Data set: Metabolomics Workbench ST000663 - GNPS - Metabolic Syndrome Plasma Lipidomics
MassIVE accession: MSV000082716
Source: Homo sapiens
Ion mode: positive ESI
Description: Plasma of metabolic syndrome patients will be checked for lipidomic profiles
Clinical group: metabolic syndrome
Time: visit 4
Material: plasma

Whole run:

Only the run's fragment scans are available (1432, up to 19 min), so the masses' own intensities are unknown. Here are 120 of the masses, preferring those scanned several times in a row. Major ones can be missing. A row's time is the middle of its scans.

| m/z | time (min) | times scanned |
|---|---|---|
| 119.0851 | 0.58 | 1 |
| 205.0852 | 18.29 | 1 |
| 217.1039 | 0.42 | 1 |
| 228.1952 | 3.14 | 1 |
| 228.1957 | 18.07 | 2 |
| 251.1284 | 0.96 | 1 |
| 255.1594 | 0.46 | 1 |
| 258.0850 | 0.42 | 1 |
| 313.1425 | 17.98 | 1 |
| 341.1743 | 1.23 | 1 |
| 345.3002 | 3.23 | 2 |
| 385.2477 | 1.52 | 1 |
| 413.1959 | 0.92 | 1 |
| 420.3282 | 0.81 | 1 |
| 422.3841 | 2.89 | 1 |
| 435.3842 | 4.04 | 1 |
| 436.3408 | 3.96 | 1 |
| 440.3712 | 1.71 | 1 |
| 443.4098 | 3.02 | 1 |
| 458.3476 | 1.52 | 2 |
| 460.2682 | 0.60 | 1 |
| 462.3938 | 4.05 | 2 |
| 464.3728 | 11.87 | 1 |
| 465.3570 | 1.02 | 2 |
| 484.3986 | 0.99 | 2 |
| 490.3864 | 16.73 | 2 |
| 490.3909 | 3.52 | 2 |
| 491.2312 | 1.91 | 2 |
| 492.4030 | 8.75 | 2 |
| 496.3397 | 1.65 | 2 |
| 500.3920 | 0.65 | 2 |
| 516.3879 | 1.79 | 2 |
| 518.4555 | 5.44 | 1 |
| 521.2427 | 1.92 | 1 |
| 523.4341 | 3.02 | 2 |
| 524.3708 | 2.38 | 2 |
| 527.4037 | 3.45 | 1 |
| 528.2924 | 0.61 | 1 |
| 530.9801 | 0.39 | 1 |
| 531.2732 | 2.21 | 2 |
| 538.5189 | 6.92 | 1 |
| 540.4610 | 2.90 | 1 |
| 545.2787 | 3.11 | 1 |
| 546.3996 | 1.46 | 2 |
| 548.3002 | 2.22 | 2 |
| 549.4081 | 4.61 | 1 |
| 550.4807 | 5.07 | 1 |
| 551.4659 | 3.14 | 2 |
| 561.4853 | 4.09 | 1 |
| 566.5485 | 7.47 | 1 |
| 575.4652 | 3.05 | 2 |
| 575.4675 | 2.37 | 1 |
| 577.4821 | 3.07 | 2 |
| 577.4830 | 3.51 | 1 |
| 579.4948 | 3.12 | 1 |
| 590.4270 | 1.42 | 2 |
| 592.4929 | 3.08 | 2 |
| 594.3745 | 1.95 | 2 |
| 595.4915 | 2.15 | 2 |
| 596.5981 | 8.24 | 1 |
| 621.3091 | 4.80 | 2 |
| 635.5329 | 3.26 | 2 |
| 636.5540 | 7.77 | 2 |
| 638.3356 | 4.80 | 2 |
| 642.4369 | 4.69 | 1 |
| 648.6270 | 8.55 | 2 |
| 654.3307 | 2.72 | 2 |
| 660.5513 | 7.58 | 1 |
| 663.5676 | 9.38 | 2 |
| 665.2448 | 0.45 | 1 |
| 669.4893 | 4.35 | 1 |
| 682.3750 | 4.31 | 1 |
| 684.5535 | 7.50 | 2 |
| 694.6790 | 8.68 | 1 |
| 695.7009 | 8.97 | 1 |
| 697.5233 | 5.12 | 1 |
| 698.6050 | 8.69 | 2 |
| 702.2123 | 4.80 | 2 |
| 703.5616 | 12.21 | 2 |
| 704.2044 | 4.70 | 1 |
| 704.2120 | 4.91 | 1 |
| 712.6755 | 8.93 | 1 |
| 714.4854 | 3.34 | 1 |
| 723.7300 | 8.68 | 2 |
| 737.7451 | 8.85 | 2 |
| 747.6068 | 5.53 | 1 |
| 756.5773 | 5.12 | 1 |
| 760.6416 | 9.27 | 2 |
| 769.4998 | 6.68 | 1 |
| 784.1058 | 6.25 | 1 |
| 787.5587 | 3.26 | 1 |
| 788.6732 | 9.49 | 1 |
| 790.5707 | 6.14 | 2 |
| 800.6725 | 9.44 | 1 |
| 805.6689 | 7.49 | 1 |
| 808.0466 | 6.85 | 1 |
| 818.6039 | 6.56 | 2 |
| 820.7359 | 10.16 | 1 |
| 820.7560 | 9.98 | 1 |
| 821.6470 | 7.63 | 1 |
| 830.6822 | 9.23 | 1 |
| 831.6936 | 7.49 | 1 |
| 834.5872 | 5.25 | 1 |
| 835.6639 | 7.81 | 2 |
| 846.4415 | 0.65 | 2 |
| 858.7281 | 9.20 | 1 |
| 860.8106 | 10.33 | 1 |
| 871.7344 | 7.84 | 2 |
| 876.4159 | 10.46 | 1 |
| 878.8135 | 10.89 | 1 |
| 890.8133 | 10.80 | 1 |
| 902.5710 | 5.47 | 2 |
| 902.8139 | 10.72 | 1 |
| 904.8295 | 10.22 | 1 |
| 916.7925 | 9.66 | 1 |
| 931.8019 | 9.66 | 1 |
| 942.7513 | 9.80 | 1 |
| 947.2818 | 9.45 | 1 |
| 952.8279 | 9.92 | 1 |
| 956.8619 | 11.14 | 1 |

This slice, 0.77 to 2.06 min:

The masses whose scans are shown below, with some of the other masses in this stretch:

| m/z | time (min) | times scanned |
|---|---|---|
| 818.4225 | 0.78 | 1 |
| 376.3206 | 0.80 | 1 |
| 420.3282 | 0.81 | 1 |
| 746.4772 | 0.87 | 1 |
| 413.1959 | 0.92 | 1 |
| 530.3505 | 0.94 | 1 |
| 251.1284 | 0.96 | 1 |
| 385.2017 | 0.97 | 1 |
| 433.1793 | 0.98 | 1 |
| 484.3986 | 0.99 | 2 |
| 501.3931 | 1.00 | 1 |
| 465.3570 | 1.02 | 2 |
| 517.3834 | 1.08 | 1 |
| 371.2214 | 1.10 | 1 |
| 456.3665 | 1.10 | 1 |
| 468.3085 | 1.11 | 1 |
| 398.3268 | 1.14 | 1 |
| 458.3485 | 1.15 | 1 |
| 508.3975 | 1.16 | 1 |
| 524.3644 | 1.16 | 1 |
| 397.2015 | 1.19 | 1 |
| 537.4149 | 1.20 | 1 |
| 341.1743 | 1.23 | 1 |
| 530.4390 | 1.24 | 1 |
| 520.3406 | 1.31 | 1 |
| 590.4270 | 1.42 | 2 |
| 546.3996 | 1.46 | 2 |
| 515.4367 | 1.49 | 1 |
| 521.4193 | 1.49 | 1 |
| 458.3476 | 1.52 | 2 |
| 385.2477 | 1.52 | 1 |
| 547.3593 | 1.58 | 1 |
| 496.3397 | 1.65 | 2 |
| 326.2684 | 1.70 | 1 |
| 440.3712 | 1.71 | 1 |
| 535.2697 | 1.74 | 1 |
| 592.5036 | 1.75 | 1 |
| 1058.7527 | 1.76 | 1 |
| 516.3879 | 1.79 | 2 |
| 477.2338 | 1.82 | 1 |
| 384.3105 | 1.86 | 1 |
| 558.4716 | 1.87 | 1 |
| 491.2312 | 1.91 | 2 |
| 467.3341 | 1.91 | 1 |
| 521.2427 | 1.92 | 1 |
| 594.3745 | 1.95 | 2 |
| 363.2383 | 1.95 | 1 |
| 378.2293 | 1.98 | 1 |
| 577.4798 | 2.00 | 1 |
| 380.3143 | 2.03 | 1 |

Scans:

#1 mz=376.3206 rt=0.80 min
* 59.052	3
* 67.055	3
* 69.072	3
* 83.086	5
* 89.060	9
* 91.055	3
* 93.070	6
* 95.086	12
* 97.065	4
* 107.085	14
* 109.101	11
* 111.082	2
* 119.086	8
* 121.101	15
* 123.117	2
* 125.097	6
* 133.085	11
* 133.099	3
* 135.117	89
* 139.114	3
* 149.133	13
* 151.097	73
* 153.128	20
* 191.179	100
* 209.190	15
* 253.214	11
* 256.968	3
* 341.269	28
Small ions: 153.128 C10H17O+, 149.133 C11H17+, 135.117 C10H15+, 125.097 C8H13O+, 121.101 C9H13+, 119.086 C9H11+, 109.101 C8H13+, 107.085 C8H11+, 95.086 C7H11+, 93.070 C7H9+, 89.060 C4H9O2+. Formula: undetermined. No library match.

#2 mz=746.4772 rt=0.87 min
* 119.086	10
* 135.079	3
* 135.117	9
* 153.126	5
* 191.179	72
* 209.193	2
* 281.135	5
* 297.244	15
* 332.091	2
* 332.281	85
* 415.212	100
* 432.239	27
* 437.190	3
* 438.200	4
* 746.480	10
Small ions: 135.117 C10H15+, 119.086 C9H11+. Formula: undetermined. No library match.

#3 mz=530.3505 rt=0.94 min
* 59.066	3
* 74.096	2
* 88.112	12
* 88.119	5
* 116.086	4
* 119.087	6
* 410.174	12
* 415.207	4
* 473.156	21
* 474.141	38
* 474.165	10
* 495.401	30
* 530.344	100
Small ions: 88.112 C5H14N+, 74.096 C4H12N+. Formula: undetermined. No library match.

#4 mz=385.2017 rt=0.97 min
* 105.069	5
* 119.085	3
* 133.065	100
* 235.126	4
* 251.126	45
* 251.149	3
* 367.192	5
Ion C23H29O5+, likely [M+H]+ of C23H28O5; structure open. Estimated probability 0.86.
Annotated peaks:
  367.192: C23H27O4+ (H2O lost)
  251.126: C14H19O4+
  133.065: C9H9O+
  105.069: C8H9+

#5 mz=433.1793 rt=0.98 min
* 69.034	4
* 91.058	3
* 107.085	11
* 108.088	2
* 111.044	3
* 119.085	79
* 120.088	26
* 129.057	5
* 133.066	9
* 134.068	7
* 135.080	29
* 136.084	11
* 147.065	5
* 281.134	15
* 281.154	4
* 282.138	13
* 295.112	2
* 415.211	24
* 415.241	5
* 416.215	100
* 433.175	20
Small ions: 119.085 C9H11+, 107.085 C8H11+. Formula: undetermined. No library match.

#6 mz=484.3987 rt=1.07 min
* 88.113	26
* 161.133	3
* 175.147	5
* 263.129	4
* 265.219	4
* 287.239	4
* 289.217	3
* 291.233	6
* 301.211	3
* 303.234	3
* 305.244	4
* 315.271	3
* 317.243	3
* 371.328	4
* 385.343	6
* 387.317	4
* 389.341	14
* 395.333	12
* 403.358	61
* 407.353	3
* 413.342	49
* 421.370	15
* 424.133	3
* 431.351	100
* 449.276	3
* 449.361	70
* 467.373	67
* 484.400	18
Best ion formula, uncertain: C28H54NO5+. Estimated probability 0.69.
Annotated peaks:
  484.400: precursor
  467.373: C28H51O5+ (NH3 lost)
  449.361: C28H49O4+ (H2O + NH3 lost)
  431.351: C28H47O3+ (2 H2O + NH3 lost)
  421.370: C27H49O3+ (CH5NO2 lost)
  413.342: C28H45O2+
  403.358: C27H47O2+
  395.333: C28H43O+
  389.341: C26H45O2+

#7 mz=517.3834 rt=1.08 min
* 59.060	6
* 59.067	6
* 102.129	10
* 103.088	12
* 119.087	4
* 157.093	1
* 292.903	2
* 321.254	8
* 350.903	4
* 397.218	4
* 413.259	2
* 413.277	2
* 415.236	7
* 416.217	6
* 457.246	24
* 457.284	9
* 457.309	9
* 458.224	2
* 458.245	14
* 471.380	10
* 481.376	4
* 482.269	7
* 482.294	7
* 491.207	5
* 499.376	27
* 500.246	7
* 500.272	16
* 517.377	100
Precursor loses H2O to 499.376, CH2O2 to 471.380. Small ions: 119.087 C9H11+, 59.060 C2H7N2+. Formula: undetermined. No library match.

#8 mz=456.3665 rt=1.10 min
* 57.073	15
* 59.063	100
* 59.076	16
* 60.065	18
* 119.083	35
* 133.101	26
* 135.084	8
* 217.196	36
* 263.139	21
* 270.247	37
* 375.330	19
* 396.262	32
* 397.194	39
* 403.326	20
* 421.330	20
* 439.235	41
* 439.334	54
Precursor loses H2O + NH3 to 421.330. Small ions: 133.101 C10H13+. Formula: undetermined. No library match.

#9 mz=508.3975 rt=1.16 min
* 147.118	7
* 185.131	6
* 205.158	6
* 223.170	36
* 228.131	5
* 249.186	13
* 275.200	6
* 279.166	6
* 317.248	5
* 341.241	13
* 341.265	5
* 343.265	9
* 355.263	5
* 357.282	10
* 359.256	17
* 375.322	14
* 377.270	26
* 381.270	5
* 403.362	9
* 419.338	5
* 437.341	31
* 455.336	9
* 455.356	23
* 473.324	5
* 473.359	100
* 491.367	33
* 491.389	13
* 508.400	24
The ion is C30H54NO5+. A better scan would help confirm this.

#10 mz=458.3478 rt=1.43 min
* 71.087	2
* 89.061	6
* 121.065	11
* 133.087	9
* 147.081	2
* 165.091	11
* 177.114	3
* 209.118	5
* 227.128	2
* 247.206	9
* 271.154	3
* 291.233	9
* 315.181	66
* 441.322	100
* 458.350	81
Ion C25H48NO6+, likely [M+NH4]+ of C25H44O6; structure open. Estimated probability 0.99. Likely class: Benzene and substituted derivatives.
Chance of each structure for C25H44O6 [M+NH4]+:
  CCCCCCC(C)(C)c1ccc(OCCOCCOCCOCCOCCO)cc1: 0.50
  CCCCCCCCCc1ccc(OCCOCCOCCOCCOCCO)cc1: 0.06
  CCC(C)CCC(CC)c1ccc(OCCOCCOCCOCCOCCO)cc1: 0.04
  CCCCCC(C)(CC)c1ccc(OCCOCCOCCOCCOCCO)cc1: 0.04
  other: 0.36
Annotated peaks:
  458.350: precursor
  441.322: C25H45O6+ (NH3 lost)
  315.181: C16H27O6+
  247.206: C17H27O+
  209.118: C12H17O3+
  165.091: C10H13O2+
  121.065: C8H9O+

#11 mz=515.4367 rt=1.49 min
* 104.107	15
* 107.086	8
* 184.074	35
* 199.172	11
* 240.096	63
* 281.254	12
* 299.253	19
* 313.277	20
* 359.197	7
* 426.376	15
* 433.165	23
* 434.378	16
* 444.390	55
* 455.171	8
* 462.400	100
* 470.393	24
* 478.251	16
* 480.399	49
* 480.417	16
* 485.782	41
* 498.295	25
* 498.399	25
Precursor loses H2O + NH3 to 480.399. Small ions: 107.086 C8H11+, 104.107 C5H14NO+. Commonly read as 104.107 (choline), though other structures fit. Formula: undetermined. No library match.

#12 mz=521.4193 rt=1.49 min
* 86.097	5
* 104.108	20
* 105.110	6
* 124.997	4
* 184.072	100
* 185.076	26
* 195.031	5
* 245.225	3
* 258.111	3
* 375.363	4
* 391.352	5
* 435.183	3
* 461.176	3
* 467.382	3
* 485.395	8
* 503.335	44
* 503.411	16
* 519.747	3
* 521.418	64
Precursor loses H2O to 503.411. Small ions: 104.108 C5H14NO+. Commonly read as 104.108 (choline), though other structures fit. Formula: undetermined. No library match.

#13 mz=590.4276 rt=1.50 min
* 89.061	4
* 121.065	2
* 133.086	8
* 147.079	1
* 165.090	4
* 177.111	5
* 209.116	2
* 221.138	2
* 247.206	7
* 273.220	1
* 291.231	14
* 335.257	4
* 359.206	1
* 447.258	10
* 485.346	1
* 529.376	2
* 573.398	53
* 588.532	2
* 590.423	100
Ion C31H60NO9+, likely [M+NH4]+ of C31H56O9; structure open. Estimated probability 0.95. Likely class: Phenol ethers.
Chance of each structure for C31H56O9 [M+NH4]+:
  CCCCCCCCCc1ccc(OCCOCCOCCOCCOCCOCCOCCOCCO)cc1: 0.43
  CCCCCCC(C)(C)c1ccc(OCCOCCOCCOCCOCCOCCOCCOCCO)cc1: 0.11
  CCCCC(CCCC)c1ccc(OCCOCCOCCOCCOCCOCCOCCOCCO)cc1: 0.04
  CCC(C)CCC(CC)c1ccc(OCCOCCOCCOCCOCCOCCOCCOCCO)cc1: 0.04
  other: 0.38
Annotated peaks:
  590.423: precursor
  573.398: C31H57O9+ (NH3 lost)
  447.258: C22H39O9+
  291.231: C19H31O2+
  247.206: C17H27O+
  165.090: C10H13O2+

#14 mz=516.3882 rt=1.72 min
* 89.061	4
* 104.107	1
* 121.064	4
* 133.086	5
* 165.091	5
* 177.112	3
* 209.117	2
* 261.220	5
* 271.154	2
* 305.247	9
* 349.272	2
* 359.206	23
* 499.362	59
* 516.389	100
Ion C28H54NO7+, likely [M+NH4]+ of C28H50O7; structure open. Estimated probability 0.95. Likely class: Benzene and substituted derivatives.
Chance of each structure for C28H50O7 [M+NH4]+:
  CCCCCCCCCCc1ccc(OCCOCCOCCOCCOCCOCCO)cc1: 0.08
  CCCCCCCC(C)(C)c1ccc(OCCOCCOCCOCCOCCOCCO)cc1 (in silico): 0.03
  other: 0.89
Annotated peaks:
  516.389: precursor
  499.362: C28H51O7+ (NH3 lost)
  359.206: C18H31O7+
  261.220: C18H29O+
  209.117: C12H17O3+
  165.091: C10H13O2+
  121.064: C8H9O+

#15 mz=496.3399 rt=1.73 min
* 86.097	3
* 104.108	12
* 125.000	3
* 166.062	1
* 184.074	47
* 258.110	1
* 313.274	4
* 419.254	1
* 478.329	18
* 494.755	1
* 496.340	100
Fragments are those of a lysophosphatidylcholine. Mass fits LPC 16:0, C24H50NO7P, as [M+H]+.
Annotated peaks:
  496.340: precursor
  478.329: C24H49NO6P+ (H2O lost)
  313.274: C19H37O3+
  184.074: C5H15NO4P+
  125.000: C2H6O4P+
  104.108: C5H14NO+
  86.097: C5H12N+

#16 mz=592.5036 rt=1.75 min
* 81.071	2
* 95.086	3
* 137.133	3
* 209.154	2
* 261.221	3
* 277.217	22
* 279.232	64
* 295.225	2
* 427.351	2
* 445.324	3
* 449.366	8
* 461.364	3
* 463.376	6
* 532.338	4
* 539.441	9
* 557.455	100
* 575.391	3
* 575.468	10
Formula candidates: C33H71NO5P+ 0.09. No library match.

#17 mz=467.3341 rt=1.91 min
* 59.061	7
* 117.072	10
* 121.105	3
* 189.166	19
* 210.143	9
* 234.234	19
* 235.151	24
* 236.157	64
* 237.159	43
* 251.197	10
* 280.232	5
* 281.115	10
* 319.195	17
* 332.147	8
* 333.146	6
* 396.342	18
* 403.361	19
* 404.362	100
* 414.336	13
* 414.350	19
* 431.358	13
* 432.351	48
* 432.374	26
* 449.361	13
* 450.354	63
Precursor loses HCl to 431.358. Small ions: 59.061 C2H7N2+. Formula: undetermined. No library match.

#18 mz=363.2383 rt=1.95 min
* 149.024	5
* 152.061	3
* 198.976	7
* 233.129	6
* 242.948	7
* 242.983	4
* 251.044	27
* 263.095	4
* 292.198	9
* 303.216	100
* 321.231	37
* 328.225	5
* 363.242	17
Formula candidates: C19H31N4O3+ 0.13. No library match.

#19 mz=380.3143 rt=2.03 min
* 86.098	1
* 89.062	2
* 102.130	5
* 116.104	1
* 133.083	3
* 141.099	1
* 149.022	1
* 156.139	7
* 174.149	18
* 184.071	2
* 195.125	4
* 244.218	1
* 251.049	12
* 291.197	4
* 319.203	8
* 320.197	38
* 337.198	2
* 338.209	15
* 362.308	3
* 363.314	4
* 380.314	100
Best ion formula, uncertain: C23H42NO3+. The call may need more than this one scan.

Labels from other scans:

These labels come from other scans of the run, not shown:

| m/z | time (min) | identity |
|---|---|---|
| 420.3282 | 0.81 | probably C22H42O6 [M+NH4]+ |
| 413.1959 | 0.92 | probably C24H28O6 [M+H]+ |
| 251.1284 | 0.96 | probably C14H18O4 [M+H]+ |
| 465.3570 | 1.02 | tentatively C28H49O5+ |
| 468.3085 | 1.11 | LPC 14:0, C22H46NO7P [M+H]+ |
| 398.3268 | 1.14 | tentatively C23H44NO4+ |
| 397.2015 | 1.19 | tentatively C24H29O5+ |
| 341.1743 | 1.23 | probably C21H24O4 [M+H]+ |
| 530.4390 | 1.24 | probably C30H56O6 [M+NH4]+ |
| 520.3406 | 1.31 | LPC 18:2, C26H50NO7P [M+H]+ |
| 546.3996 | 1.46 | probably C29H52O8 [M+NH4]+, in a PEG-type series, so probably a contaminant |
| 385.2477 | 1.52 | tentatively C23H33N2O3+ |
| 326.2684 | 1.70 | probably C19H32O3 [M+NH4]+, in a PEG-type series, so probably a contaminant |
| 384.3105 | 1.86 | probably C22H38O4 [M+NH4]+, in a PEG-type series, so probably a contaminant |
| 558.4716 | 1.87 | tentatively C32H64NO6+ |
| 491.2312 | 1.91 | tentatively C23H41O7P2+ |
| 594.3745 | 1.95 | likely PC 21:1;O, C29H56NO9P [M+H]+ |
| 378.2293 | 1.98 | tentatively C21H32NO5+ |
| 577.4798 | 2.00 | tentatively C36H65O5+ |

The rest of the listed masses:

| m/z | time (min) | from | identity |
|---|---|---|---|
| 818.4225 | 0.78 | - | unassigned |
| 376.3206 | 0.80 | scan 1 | unassigned |
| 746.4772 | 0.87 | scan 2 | unassigned |
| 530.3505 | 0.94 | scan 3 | unassigned |
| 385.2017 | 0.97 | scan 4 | probably C23H28O5 [M+H]+ |
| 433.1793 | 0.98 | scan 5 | unassigned |
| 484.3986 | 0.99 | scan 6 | tentatively C28H54NO5+ |
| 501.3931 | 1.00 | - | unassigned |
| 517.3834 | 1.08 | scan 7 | unassigned |
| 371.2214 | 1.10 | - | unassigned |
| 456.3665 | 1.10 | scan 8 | unassigned |
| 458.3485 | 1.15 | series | likely an ethoxylated polymer, one of a series 44.026 Da apart in neutral mass |
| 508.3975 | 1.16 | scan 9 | probably C30H54NO5+ |
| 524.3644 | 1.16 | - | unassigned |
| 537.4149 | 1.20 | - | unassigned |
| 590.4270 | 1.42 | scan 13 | probably C31H56O9 [M+NH4]+, in a PEG-type series, so probably a contaminant |
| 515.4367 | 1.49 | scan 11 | unassigned |
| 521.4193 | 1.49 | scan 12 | unassigned |
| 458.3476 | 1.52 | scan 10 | probably C25H44O6 [M+NH4]+, in a PEG-type series, so probably a contaminant |
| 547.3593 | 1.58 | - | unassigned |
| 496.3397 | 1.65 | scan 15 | LPC 16:0, C24H50NO7P [M+H]+ |
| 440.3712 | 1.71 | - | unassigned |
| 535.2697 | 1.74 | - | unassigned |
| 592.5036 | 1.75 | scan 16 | unassigned |
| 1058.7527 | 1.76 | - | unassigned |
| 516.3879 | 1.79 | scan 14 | probably C28H50O7 [M+NH4]+, in a PEG-type series, so probably a contaminant |
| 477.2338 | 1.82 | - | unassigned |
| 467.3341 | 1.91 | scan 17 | unassigned |
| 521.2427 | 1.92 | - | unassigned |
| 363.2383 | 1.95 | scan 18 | unassigned |
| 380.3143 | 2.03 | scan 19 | tentatively C23H42NO3+ |